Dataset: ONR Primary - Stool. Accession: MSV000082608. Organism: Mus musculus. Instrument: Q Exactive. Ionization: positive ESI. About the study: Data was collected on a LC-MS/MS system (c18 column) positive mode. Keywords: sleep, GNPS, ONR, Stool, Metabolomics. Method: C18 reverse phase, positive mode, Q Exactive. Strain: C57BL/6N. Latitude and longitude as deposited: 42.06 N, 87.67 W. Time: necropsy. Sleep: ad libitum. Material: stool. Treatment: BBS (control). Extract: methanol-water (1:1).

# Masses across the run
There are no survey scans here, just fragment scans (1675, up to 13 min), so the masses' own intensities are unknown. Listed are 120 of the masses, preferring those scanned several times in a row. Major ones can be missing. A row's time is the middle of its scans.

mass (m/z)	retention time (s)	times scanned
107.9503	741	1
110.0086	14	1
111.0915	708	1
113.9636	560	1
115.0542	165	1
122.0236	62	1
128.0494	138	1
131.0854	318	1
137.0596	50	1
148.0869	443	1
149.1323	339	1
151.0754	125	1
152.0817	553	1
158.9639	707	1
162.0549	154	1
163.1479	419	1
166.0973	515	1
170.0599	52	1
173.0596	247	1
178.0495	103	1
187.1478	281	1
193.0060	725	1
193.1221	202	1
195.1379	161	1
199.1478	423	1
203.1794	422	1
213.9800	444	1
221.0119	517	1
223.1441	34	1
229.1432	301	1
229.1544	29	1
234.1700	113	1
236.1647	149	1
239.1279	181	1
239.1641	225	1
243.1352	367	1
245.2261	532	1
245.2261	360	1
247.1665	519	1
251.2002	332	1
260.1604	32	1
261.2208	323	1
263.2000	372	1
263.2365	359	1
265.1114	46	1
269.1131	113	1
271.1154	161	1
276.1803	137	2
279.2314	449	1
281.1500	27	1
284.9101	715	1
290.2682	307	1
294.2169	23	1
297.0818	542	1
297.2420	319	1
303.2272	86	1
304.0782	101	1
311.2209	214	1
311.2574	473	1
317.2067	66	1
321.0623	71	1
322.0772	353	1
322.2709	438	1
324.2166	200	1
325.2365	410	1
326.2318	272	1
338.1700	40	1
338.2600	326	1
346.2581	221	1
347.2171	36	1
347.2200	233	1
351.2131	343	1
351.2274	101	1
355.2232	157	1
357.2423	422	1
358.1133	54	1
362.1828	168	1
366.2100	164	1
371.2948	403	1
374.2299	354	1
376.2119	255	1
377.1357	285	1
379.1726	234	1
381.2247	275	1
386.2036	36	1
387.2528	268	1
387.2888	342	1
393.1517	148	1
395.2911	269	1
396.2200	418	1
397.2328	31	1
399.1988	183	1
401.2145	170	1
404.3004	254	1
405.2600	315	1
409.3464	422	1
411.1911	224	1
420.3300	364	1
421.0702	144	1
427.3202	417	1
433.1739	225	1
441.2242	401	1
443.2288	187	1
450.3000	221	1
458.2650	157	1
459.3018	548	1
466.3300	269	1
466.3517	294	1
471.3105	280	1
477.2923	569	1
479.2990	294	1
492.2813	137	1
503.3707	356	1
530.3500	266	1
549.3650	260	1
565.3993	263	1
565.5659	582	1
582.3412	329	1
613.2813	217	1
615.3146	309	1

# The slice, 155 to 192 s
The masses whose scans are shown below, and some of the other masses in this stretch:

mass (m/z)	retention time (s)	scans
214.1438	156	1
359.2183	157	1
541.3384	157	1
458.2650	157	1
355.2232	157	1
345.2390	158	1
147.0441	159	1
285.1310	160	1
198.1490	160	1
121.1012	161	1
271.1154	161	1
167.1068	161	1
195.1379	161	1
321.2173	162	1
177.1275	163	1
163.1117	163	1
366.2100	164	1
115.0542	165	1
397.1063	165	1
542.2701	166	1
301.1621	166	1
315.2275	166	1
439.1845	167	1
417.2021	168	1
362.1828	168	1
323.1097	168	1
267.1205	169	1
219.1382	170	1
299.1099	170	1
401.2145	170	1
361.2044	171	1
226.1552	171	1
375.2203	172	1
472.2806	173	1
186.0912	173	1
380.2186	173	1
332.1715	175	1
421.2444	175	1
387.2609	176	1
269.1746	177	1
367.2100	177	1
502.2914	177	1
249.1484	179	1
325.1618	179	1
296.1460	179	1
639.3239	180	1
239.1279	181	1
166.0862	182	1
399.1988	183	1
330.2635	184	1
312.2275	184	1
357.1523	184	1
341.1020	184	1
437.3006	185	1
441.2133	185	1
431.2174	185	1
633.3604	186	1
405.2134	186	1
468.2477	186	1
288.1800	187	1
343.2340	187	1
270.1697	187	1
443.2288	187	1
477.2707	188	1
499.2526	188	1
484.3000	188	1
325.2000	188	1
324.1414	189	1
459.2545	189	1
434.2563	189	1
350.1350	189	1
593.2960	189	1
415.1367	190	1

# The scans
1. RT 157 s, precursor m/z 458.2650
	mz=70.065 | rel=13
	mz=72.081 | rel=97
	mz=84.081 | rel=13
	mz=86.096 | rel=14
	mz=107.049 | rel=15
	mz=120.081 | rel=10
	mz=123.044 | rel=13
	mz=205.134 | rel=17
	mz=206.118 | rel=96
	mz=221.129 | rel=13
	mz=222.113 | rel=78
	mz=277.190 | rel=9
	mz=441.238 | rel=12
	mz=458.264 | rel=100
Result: C25H36N3O5+; most likely C25H35N3O5 as [M+H]+. No structure assigned.
Peak formulas, by exact mass: 70.065 C4H8N+; 72.081 C4H10N+; 84.081 C5H10N+; 86.096 C5H12N+; 107.049 C7H7O+; 120.081 C8H10N+; 123.044 C7H7O2+; 205.134 C12H17N2O+; 206.118 C12H16NO2+; 221.129 C12H17N2O2+; 222.113 C12H16NO3+; 277.190 C16H25N2O2+; 441.238 C25H33N2O5+; 458.264 C25H36N3O5+ (precursor)
Chance of each structure for C25H35N3O5 [M+H]+: NCCCCN(CCCNC(=O)CCc1ccc(O)cc1)C(=O)CCc1ccc(O)c(O)c1 (in silico): 10%; NCCCCN(CCCNC(=O)CCc1ccc(O)c(O)c1)C(=O)CCc1ccc(O)cc1 (in silico): 6%; none of these: 84%

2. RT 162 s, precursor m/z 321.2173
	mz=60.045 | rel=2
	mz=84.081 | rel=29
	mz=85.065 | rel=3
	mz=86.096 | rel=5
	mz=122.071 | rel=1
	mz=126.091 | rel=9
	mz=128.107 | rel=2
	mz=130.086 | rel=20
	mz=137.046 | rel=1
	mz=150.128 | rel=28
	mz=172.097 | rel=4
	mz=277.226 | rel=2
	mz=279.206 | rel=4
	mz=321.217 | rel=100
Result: Best ion formula, uncertain: C18H29N2O3+. Another ion of the same compound would help confirm this.
Peak formulas, by exact mass: 60.045 C2H6NO+; 84.081 C5H10N+; 85.065 C5H9O+; 86.096 C5H12N+; 126.091 C7H12NO+; 128.107 C7H14NO+; 130.086 C6H12NO2+; 150.128 C10H16N+; 172.097 C8H14NO3+; 277.226 C17H29N2O+; 279.206 C16H27N2O2+; 321.217 C18H29N2O3+ (precursor)

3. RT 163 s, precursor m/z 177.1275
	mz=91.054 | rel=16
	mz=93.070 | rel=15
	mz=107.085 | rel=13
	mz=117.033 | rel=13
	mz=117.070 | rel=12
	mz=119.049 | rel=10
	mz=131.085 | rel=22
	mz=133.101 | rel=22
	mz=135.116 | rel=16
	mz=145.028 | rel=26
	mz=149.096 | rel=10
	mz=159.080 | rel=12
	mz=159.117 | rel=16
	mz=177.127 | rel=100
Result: The ion is C12H17O+.
Peak formulas, by exact mass: 91.054 C7H7+; 93.070 C7H9+; 107.085 C8H11+; 117.070 C9H9+; 119.049 C8H7O+; 131.085 C10H11+; 133.101 C10H13+; 135.116 C10H15+; 149.096 C10H13O+; 159.117 C12H15+; 177.127 C12H17O+ (precursor)

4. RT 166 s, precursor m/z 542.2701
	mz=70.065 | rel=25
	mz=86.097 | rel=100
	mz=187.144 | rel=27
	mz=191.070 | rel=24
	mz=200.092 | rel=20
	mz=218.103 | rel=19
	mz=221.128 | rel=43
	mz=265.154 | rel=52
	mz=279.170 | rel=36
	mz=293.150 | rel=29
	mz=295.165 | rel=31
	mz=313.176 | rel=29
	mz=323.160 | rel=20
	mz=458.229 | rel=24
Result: C25H40N3O10+; most likely C25H39N3O10 as [M+H]+. No structure assigned.
Peak formulas, by exact mass: 70.065 C4H8N+; 86.097 C5H12N+; 187.144 C9H19N2O2+; 191.070 C11H11O3+; 200.092 C9H14NO4+; 218.103 C9H16NO5+; 221.128 C12H17N2O2+; 265.154 C14H21N2O3+; 279.170 C15H23N2O3+; 293.150 C15H21N2O4+; 295.165 C15H23N2O4+; 313.176 C15H25N2O5+; 323.160 C16H23N2O5+; 458.229 C24H32N3O6+
Chance of each structure for C25H39N3O10 [M+H]+: CC(C)CC(NC(=O)C(NCC(=O)C(O)C(O)C(O)CO)C(C)O)C(=O)NC(Cc1ccccc1)C(=O)O (in silico): 16%; CCC(C)C(NC(=O)C(NCC(=O)C(O)C(O)C(O)CO)C(C)O)C(=O)NC(Cc1ccccc1)C(=O)O (in silico): 3%; none of these: 81%

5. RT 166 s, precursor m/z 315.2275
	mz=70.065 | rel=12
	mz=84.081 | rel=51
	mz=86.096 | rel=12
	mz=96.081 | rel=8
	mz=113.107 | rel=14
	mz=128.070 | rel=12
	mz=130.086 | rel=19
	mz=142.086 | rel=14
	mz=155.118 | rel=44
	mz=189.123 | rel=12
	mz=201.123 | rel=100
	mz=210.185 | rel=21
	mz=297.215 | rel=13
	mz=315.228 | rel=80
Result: C16H31N2O4+; most likely C16H30N2O4 as [M+H]+. No structure assigned. Likely class: Carboxylic acids and derivatives.
Peak formulas, by exact mass: 70.065 C4H8N+; 84.081 C5H10N+; 86.096 C5H12N+; 96.081 C6H10N+; 113.107 C6H13N2+; 128.070 C6H10NO2+; 130.086 C6H12NO2+; 142.086 C7H12NO2+; 155.118 C8H15N2O+; 189.123 C8H17N2O3+; 201.123 C9H17N2O3+; 210.185 C13H24NO+; 315.228 C16H31N2O4+ (precursor)
Chance of each structure for C16H30N2O4 [M+H]+: CCCCCC(=O)CCNCCCCC(NC(C)=O)C(=O)O (in silico): 15%; none of these: 85%

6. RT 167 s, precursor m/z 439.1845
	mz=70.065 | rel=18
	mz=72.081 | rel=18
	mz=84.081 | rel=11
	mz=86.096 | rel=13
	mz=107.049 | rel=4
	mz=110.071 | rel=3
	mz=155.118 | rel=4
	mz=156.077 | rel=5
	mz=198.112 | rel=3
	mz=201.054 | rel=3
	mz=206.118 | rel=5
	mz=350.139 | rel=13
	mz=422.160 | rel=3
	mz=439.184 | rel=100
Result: C22H28N2NaO6+; most likely C22H28N2O6 as [M+Na]+. No structure assigned. Likely class: Phenols. Another ion of the same compound would help confirm this.
Peak formulas, by exact mass: 70.065 C4H8N+; 72.081 C4H10N+; 84.081 C5H10N+; 86.096 C5H12N+; 107.049 C7H7O+; 155.118 C8H15N2O+; 198.112 C10H16NO3+; 201.054 C12H9O3+; 206.118 C12H16NO2+; 350.139 C21H20NO4+; 439.184 C22H28N2NaO6+ (precursor)

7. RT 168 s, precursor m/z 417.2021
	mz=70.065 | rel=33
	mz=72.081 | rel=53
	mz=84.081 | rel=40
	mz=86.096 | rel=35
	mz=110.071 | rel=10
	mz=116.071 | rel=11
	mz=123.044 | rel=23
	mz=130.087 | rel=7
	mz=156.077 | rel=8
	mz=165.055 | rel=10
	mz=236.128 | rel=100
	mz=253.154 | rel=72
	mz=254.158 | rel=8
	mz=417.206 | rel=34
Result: Appears at about the same time as scan 6, and the two masses fit one molecule, C22H28N2O6, as [M+Na]+ there and [M+H]+ here. That would make the ion C22H29N2O6+.
Peak formulas, by exact mass: 70.065 C4H8N+; 72.081 C4H10N+; 84.081 C5H10N+; 86.096 C5H12N+; 116.071 C5H10NO2+; 123.044 C7H7O2+; 130.087 C6H12NO2+; 165.055 C9H9O3+; 236.128 C13H18NO3+; 253.154 C13H21N2O3+; 417.206 C22H29N2O6+ (precursor)
Chance of each structure for C22H28N2O6 [M+H]+: O=C(CCc1ccc(O)c(O)c1)NCCCCNC(=O)CCc1ccc(O)c(O)c1 (in silico): 20%; O=C(CCc1ccc(O)cc1O)NCCCCNC(=O)CCc1ccc(O)cc1O: 4%; none of these: 76%

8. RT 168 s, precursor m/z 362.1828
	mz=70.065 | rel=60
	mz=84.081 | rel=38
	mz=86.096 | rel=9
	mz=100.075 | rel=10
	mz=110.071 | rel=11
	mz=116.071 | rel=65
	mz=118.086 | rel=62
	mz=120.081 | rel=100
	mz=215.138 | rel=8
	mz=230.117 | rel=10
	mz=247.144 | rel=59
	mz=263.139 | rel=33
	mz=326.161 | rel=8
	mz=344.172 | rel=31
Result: Mass differences fit H2O to 344.172. Ranked ion formulas (unconfirmed): C17H24N5O4+ 0.58. If right, neutral C17H23N5O4, [M+H]+. Under C17H24N5O4+: peaks explained: 344.172 C17H22N5O3+, 326.161 C17H20N5O2+, 263.139 C14H19N2O3+, 247.144 C14H19N2O2+, 230.117 C14H16NO2+, 215.138 C10H19N2O3+, 120.081 C8H10N+, 118.086 C5H12NO2+, 116.071 C5H10NO2+, 110.071 C5H8N3+, 100.075 C5H10NO+, 86.096 C5H12N+, 84.081 C5H10N+, 70.065 C4H8N+.

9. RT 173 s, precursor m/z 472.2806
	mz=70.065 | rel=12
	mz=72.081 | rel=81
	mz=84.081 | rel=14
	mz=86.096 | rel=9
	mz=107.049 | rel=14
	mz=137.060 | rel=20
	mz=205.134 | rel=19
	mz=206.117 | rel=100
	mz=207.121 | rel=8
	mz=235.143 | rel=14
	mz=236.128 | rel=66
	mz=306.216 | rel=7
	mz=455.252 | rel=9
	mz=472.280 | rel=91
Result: C26H38N3O5+; most likely C26H37N3O5 as [M+H]+. No structure assigned. Likely class: Phenols.
Peak formulas, by exact mass: 70.065 C4H8N+; 72.081 C4H10N+; 84.081 C5H10N+; 86.096 C5H12N+; 107.049 C7H7O+; 137.060 C8H9O2+; 205.134 C12H17N2O+; 206.117 C12H16NO2+; 235.143 C13H19N2O2+; 236.128 C13H18NO3+; 455.252 C26H35N2O5+; 472.280 C26H38N3O5+ (precursor)
Chance of each structure for C26H37N3O5 [M+H]+: COc1cc(CCC(=O)NCCCN(CCCCN)C(=O)CCc2ccc(O)cc2)ccc1O (in silico): 12%; COc1cc(CCC(=O)N(CCCCN)CCCNC(=O)CCc2ccc(O)cc2)ccc1O (in silico): 5%; none of these: 83%

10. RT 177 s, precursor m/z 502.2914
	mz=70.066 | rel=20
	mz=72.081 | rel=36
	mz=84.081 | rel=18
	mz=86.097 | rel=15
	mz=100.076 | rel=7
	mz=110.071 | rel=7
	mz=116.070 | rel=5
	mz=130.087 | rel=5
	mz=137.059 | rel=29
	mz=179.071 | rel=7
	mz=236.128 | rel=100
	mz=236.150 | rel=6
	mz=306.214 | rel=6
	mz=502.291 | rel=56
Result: C27H40N3O6+; most likely C27H39N3O6 as [M+H]+. No structure assigned. Likely class: Phenols.
Peak formulas, by exact mass: 70.066 C4H8N+; 72.081 C4H10N+; 84.081 C5H10N+; 86.097 C5H12N+; 100.076 C5H10NO+; 110.071 C5H8N3+; 116.070 C5H10NO2+; 130.087 C6H12NO2+; 137.059 C8H9O2+; 179.071 C10H11O3+; 236.128 C13H18NO3+; 502.291 C27H40N3O6+ (precursor)
Chance of each structure for C27H39N3O6 [M+H]+: COc1cc(CCC(=O)NCCCCNCCCNC(=O)CCc2ccc(O)c(OC)c2)ccc1O (in silico): 16%; COc1ccc(CCC(=O)NCCCCNCCCNC(=O)CCc2ccc(OC)c(O)c2)cc1O (in silico): 3%; none of these: 81%

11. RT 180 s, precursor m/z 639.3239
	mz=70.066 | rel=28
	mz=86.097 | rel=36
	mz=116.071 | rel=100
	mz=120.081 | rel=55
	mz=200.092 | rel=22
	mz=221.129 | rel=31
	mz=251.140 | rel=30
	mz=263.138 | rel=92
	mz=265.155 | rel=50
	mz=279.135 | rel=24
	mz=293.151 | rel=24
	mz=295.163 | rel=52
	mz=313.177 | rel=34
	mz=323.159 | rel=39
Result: C30H47N4O11+; most likely C30H46N4O11 as [M+H]+. No structure assigned. Likely class: Carboxylic acids and derivatives.
Peak formulas, by exact mass: 70.066 C4H8N+; 86.097 C5H12N+; 116.071 C5H10NO2+; 120.081 C8H10N+; 200.092 C9H14NO4+; 221.129 C12H17N2O2+; 251.140 C13H19N2O3+; 263.138 C14H19N2O3+; 265.155 C14H21N2O3+; 279.135 C14H19N2O4+; 293.151 C15H21N2O4+; 313.177 C18H23N3O2+•; 323.159 C16H23N2O5+
Chance of each structure for C30H46N4O11 [M+H]+: CC(C)CC(NC(=O)C(NCC(=O)C(O)C(O)C(O)CO)C(C)O)C(=O)NC(Cc1ccccc1)C(=O)N1CCCC1C(=O)O (in silico): 18%; none of these: 82%

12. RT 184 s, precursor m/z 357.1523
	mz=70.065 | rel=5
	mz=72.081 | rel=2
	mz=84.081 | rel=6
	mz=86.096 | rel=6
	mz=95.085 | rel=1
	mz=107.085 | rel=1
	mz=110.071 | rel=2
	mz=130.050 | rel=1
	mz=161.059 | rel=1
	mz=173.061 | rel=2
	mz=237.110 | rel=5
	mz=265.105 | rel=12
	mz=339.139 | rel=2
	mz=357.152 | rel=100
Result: Low-mass fragments fit 130.050 C5H8NO3+, 110.071 C5H8N3+, 107.085 C8H11+, 95.085 C7H11+, 86.096 C5H12N+, 84.081 C5H10N+, 72.081 C4H10N+, 70.065 C4H8N+. Often a marker: 110.071 (histidine immonium), 86.096 (leucine or isoleucine immonium), 84.081 (lysine or pipecolate immonium); isomers are possible. Ranked ion formulas (unconfirmed): C11H26N4O7P+ 0.20.

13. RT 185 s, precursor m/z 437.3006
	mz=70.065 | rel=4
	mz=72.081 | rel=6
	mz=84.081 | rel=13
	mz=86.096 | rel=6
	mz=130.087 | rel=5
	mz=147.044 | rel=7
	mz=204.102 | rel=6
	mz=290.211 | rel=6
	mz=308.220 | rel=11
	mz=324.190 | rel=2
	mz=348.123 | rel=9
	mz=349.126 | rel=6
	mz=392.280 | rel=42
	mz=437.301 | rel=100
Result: Mass differences fit CH3NO to 392.280. Low-mass fragments fit 130.087 C6H12NO2+, 86.096 C5H12N+, 84.081 C5H10N+, 72.081 C4H10N+, 70.065 C4H8N+. Often a marker: 86.096 (leucine or isoleucine immonium), 84.081 (lysine or pipecolate immonium); isomers are possible. Ranked ion formulas (unconfirmed): C24H41N2O5+ 0.36.

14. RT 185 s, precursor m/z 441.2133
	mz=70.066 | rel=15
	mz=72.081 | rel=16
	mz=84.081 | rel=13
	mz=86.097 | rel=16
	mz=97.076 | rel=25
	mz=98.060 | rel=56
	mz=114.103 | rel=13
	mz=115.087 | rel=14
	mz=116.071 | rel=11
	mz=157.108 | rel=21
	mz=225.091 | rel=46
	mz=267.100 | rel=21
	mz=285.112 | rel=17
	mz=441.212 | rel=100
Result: C23H29N4O5+; most likely C23H28N4O5 as [M+H]+. No structure assigned.
Peak formulas, by exact mass: 70.066 C4H8N+; 72.081 C4H10N+; 84.081 C5H10N+; 86.097 C5H12N+; 97.076 C5H9N2+; 98.060 C5H8NO+; 114.103 C5H12N3+; 115.087 C5H11N2O+; 116.071 C5H10NO2+; 157.108 C6H13N4O+; 225.091 C15H13O2+; 285.112 C17H17O4+; 441.212 C23H29N4O5+ (precursor)
Chance of each structure for C23H28N4O5 [M+H]+: N=C(N)NCCCCNC(=O)C1c2cc(CCC(=O)O)ccc2OC1c1ccc(O)cc1 (in silico): 13%; N=C(N)NCCCCNC(=O)C1C(c2ccc(O)cc2)C(C(=O)O)C1c1ccc(O)cc1 (in silico): 3%; none of these: 84%

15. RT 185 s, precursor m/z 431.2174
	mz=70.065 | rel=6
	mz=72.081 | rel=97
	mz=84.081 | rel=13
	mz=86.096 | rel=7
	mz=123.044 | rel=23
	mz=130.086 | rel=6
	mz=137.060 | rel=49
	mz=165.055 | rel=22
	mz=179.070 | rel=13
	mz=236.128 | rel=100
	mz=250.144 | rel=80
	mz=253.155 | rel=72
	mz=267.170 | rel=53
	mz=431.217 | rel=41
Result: C23H31N2O6+; most likely C23H30N2O6 as [M+H]+. No structure assigned.
Peak formulas, by exact mass: 70.065 C4H8N+; 72.081 C4H10N+; 84.081 C5H10N+; 86.096 C5H12N+; 123.044 C7H7O2+; 130.086 C6H12NO2+; 137.060 C8H9O2+; 165.055 C9H9O3+; 179.070 C10H11O3+; 236.128 C13H18NO3+; 250.144 C14H20NO3+; 253.155 C13H21N2O3+; 267.170 C14H23N2O3+; 431.217 C23H31N2O6+ (precursor)
Chance of each structure for C23H30N2O6 [M+H]+: COc1cc(CCC(=O)NCCCCNC(=O)CCc2ccc(O)c(O)c2)ccc1O (in silico): 20%; COc1ccc(CCC(=O)NCCCCNC(=O)CCc2ccc(O)c(O)c2)cc1O (in silico): 3%; none of these: 77%

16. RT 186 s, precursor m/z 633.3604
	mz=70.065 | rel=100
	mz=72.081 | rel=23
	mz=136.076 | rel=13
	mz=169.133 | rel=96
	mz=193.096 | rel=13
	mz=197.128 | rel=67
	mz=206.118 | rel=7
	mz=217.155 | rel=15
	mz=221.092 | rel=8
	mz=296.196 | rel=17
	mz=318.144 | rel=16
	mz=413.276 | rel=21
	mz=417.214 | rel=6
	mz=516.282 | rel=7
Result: C31H49N6O8+; most likely C31H48N6O8 as [M+H]+. No structure assigned. Likely class: Polypeptides.
Peak formulas, by exact mass: 70.065 C4H8N+; 72.081 C4H10N+; 136.076 C8H10NO+; 169.133 C9H17N2O+; 193.096 C10H13N2O2+; 197.128 C10H17N2O2+; 206.118 C12H16NO2+; 217.155 C10H21N2O3+; 221.092 C11H13N2O3+; 296.196 C15H26N3O3+; 318.144 C16H20N3O4+; 413.276 C20H37N4O5+; 417.214 C21H29N4O5+; 516.282 C26H38N5O6+
Chance of each structure for C31H48N6O8 [M+H]+: CC(C)C(NC(=O)C(NC(=O)C(NC(=O)C1CCCN1C(=O)C(Cc1ccc(O)cc1)NC(=O)CN)C(C)C)C(C)C)C(=O)O (in silico): 22%; none of these: 78%

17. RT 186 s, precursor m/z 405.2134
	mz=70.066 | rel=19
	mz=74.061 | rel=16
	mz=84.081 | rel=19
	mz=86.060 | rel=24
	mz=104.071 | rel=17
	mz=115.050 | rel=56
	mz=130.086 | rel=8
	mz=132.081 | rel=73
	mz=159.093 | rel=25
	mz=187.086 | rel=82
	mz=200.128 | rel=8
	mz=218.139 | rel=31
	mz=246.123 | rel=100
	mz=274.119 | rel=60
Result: [M+H]+ of C20H28N4O5; a weak lead is CCC(C)C(NC(=O)C(Cc1c[nH]c2ccccc12)NC(=O)C(N)CO)C(=O)O or something close to it. Likely class: Carboxylic acids and derivatives.
Peak formulas, by exact mass: 70.066 C4H8N+; 74.061 C3H8NO+; 84.081 C5H10N+; 86.060 C4H8NO+; 104.071 C4H10NO2+; 115.050 C4H7N2O2+; 130.086 C6H12NO2+; 132.081 C9H10N+; 159.093 C10H11N2+; 187.086 C11H11N2O+; 200.128 C10H18NO3+; 218.139 C10H20NO4+; 246.123 C13H16N3O2+; 274.119 C14H16N3O3+
Chance of each structure for C20H28N4O5 [M+H]+: CCC(C)C(NC(=O)C(Cc1c[nH]c2ccccc12)NC(=O)C(N)CO)C(=O)O: 9%; CC(C)CC(NC(=O)C(Cc1c[nH]c2ccccc12)NC(=O)C(N)CO)C(=O)O: 6%; none of these: 85%

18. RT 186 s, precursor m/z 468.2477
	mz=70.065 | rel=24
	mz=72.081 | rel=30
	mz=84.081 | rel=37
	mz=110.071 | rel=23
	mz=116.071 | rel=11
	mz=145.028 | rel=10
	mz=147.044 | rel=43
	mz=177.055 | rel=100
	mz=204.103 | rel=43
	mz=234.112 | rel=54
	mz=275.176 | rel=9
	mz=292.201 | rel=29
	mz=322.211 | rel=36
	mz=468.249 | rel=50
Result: C26H34N3O5+; most likely C26H33N3O5 as [M+H]+. No structure assigned.
Peak formulas, by exact mass: 70.065 C4H8N+; 72.081 C4H10N+; 84.081 C5H10N+; 110.071 C5H8N3+; 116.071 C5H10NO2+; 145.028 C9H5O2+; 147.044 C9H7O2+; 177.055 C10H9O3+; 204.103 C12H14NO2+; 234.112 C13H16NO3+; 275.176 C16H23N2O2+; 292.201 C16H26N3O2+; 322.211 C17H28N3O3+; 468.249 C26H34N3O5+ (precursor)
Chance of each structure for C26H33N3O5 [M+H]+: COc1cc(C=CC(=O)NCCCN(CCCCN)C(=O)C=Cc2ccc(O)cc2)ccc1O: 22%; COc1cc(C=CC(=O)N(CCCCN)CCCNC(=O)C=Cc2ccc(O)cc2)ccc1O: 21%; COc1cc(C=CC(=O)N(CCCN)CCCCNC(=O)C=Cc2ccc(O)cc2)ccc1O: 5%; COc1cc(C=CC(=O)NCCCCNCCCNC(=O)C=Cc2ccc(O)cc2)ccc1O: 3%; none of these: 49%

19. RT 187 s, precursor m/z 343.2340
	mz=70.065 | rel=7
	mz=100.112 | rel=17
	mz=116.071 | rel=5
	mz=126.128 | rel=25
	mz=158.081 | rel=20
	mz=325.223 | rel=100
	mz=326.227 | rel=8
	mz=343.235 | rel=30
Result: Mass differences fit H2O to 325.223. Ranked ion formulas (unconfirmed): C16H31N4O4+ 0.89. If right, neutral C16H30N4O4, [M+H]+. Under C16H31N4O4+: assigned product ions: 325.223 C16H29N4O3+, 158.081 C7H12NO3+, 126.128 C8H16N+, 116.071 C5H10NO2+, 100.112 C6H14N+, 70.065 C4H8N+.

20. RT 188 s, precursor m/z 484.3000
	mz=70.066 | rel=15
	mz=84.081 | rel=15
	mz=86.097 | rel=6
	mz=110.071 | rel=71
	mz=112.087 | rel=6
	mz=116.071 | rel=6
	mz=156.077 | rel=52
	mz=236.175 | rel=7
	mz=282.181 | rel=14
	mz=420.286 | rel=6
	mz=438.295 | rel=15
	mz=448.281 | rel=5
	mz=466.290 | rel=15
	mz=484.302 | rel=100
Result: Best ion formula, uncertain: C24H42N3O7+.
Peak formulas, by exact mass: 70.066 C4H8N+; 84.081 C5H10N+; 86.097 C5H12N+; 110.071 C5H8N3+; 112.087 C5H10N3+; 116.071 C5H10NO2+; 156.077 C6H10N3O2+; 236.175 C13H22N3O+; 282.181 C14H24N3O3+; 420.286 C23H38N3O4+; 438.295 C23H40N3O5+; 448.281 C24H38N3O5+; 466.290 C24H40N3O6+; 484.302 C24H42N3O7+ (precursor)

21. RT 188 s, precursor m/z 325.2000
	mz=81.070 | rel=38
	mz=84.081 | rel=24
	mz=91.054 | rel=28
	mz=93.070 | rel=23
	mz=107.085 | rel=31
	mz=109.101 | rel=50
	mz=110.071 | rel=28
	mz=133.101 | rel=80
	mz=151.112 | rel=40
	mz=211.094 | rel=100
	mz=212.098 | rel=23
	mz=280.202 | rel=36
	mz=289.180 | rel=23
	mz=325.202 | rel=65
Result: Mass differences fit 2 H2O to 289.180. Low-mass fragments fit 151.112 C10H15O+, 133.101 C10H13+, 110.071 C5H8N3+, 109.101 C8H13+, 107.085 C8H11+, 93.070 C7H9+, 91.054 C7H7+, 84.081 C5H10N+, 81.070 C6H9+. Often a marker: 110.071 (histidine immonium), 91.054 (benzyl or tropylium), 84.081 (lysine or pipecolate immonium); isomers are possible.

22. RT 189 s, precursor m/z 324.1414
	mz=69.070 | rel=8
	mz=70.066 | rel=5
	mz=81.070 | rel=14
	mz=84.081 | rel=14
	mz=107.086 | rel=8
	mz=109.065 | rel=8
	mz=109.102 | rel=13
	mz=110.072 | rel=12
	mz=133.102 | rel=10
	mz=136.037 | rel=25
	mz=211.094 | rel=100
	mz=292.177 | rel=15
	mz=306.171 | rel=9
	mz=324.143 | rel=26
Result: Best ion formula, uncertain: C14H23NNaO6+.
Peak formulas, by exact mass: 69.070 C5H9+; 70.066 C4H8N+; 81.070 C6H9+; 84.081 C5H10N+; 107.086 C8H11+; 109.065 C7H9O+; 109.102 C8H13+; 133.102 C10H13+; 136.037 C5H7NNaO2+; 211.094 C9H16NaO4+; 324.143 C14H23NNaO6+ (precursor)

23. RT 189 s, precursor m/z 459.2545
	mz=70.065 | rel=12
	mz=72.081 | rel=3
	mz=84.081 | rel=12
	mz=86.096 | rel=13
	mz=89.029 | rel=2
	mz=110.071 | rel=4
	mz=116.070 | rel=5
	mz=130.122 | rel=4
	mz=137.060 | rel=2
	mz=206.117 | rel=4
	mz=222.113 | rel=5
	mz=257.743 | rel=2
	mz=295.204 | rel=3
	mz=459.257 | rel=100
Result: Best ion formula, uncertain: C28H32FN4O+. A better scan would help confirm this.
Peak formulas, by exact mass: 70.065 C4H8N+; 72.081 C4H10N+; 84.081 C5H10N+; 86.096 C5H12N+; 130.122 C7H16NO+; 459.257 C28H32FN4O+ (precursor)
Chance of each structure for C28H31FN4O [M+H]+: CCC(c1nc2ccc(C#CC3CN(C4CCC4)C3)cc2n1-c1c(F)cccc1C=O)N(C)C: 19%; none of these: 81%

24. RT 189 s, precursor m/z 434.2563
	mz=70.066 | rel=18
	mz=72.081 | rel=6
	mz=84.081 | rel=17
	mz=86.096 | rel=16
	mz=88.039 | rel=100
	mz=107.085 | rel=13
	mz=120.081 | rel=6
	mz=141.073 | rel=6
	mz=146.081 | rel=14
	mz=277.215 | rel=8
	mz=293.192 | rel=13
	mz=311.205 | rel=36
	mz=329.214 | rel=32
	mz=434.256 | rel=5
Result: Ranked ion formulas (unconfirmed): C21H40NO6S+ 0.82. If right, neutral C21H39NO6S, [M+H]+. Under C21H40NO6S+: fragments: 329.214 C18H33O3S+, 311.205 C18H31O2S+, 293.192 C18H29OS+, 277.215 C18H29O2+, 146.081 C6H12NO3+, 141.073 C8H13S+, 120.081 C8H10N+, 107.085 C8H11+, 88.039 C3H6NO2+, 86.096 C5H12N+, 84.081 C5H10N+, 72.081 C4H10N+, 70.066 C4H8N+.

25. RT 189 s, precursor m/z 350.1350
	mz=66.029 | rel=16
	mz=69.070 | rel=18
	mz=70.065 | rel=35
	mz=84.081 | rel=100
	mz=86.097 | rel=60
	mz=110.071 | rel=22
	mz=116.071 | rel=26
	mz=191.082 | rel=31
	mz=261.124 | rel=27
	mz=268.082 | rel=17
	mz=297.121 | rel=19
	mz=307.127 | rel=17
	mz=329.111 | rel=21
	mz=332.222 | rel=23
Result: Best ion formula, uncertain: C16H20N3O6+. A better scan would help confirm this.
Peak formulas, by exact mass: 69.070 C5H9+; 70.065 C4H8N+; 84.081 C5H10N+; 86.097 C5H12N+; 110.071 C5H8N3+; 116.071 C5H10NO2+; 191.082 C10H11N2O2+; 261.124 C14H17N2O3+; 268.082 C12H14NO6+; 297.121 C14H19NO6+•

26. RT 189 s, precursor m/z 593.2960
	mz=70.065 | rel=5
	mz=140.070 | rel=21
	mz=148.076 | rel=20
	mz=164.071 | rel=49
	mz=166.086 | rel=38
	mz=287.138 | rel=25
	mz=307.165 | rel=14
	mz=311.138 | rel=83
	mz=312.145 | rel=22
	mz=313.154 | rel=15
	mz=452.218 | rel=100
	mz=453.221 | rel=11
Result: C32H41N4O7+; most likely C32H40N4O7 as [M+H]+. No structure assigned. Likely class: Tetrapyrroles and derivatives.
Peak formulas, by exact mass: 70.065 C4H8N+; 140.070 C7H10NO2+; 148.076 C9H10NO+; 164.071 C9H10NO2+; 166.086 C9H12NO2+; 287.138 C16H19N2O3+; 307.165 C16H23N2O4+; 311.138 C18H19N2O3+; 312.145 C15H22NO6+; 313.154 C18H21N2O3+; 452.218 C25H30N3O5+

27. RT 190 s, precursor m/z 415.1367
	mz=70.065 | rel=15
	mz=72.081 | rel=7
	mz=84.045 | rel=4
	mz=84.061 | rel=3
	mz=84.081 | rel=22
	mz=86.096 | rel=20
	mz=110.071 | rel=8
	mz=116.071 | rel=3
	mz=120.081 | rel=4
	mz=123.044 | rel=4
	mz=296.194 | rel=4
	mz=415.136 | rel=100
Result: Low-mass fragments fit 123.044 C7H7O2+, 120.081 C8H10N+, 116.071 C5H10NO2+, 110.071 C5H8N3+, 86.096 C5H12N+, 84.081 C5H10N+, 84.045 C4H6NO+, 72.081 C4H10N+, 70.065 C4H8N+. Often a marker: 120.081 (phenylalanine immonium), 110.071 (histidine immonium), 86.096 (leucine or isoleucine immonium); isomers are possible.

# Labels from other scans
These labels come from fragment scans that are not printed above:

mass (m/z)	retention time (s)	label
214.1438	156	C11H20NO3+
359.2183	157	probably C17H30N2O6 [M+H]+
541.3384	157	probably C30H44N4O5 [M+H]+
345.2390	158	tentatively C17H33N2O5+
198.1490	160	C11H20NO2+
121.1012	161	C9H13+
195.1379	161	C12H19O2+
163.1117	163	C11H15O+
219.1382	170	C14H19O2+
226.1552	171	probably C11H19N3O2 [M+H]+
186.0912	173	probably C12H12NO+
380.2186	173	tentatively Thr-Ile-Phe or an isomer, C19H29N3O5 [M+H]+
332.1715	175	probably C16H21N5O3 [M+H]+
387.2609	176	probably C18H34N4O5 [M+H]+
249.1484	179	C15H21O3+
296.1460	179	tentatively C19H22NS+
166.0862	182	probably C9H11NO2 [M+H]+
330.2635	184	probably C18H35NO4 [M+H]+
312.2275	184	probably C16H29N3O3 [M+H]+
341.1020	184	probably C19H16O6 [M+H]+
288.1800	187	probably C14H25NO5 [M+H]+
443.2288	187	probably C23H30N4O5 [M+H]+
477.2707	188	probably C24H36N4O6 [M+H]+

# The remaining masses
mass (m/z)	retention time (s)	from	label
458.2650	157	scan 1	probably C25H35N3O5 [M+H]+
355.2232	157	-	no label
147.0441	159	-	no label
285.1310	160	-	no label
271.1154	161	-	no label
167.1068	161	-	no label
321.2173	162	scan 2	tentatively C18H29N2O3+
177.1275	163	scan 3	C12H17O+
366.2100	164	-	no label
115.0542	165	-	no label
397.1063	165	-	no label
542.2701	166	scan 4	probably C25H39N3O10 [M+H]+
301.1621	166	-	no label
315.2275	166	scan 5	probably C16H30N2O4 [M+H]+
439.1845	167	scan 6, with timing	probably [M+Na]+ of the molecule that gives 417.2021 (C22H28N2O6)
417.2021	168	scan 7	probably C22H28N2O6 [M+H]+
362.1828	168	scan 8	no label
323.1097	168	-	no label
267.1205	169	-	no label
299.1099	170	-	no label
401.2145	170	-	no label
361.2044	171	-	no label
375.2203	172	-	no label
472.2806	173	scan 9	probably C26H37N3O5 [M+H]+
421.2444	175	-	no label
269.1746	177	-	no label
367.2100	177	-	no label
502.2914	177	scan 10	probably C27H39N3O6 [M+H]+
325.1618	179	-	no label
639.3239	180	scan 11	probably C30H46N4O11 [M+H]+
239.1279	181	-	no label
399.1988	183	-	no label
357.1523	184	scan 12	no label
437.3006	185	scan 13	no label
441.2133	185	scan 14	probably C23H28N4O5 [M+H]+
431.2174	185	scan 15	probably C23H30N2O6 [M+H]+
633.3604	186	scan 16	probably C31H48N6O8 [M+H]+
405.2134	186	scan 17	tentatively CCC(C)C(NC(=O)C(Cc1c[nH]c2ccccc12)NC(=O)C(N)CO)C(=O)O or an isomer, C20H28N4O5 [M+H]+
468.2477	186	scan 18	probably C26H33N3O5 [M+H]+
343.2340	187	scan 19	no label
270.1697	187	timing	probably [M+H-H2O]+ of the molecule that gives 288.1800 (C14H25NO5)
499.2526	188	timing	probably [M+Na]+ of the molecule that gives 477.2707 (C24H36N4O6)
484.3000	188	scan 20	tentatively C24H42N3O7+
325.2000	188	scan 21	no label
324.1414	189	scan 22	tentatively C14H23NNaO6+
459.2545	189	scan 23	tentatively C28H32FN4O+
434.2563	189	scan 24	no label
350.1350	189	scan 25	tentatively C16H20N3O6+
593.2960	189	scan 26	probably C32H40N4O7 [M+H]+
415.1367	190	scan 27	no label

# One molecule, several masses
- At 168 s, 2 masses probably come from one molecule, C22H28N2O6: 417.2021 [M+H]+ and 439.1845 [M+Na]+.
- At 187 s, 2 masses probably come from one molecule, C14H25NO5: 288.1800 [M+H]+ and 270.1697 [M+H-H2O]+.
- At 188 s, 2 masses probably come from one molecule, C24H36N4O6: 477.2707 [M+H]+ and 499.2526 [M+Na]+.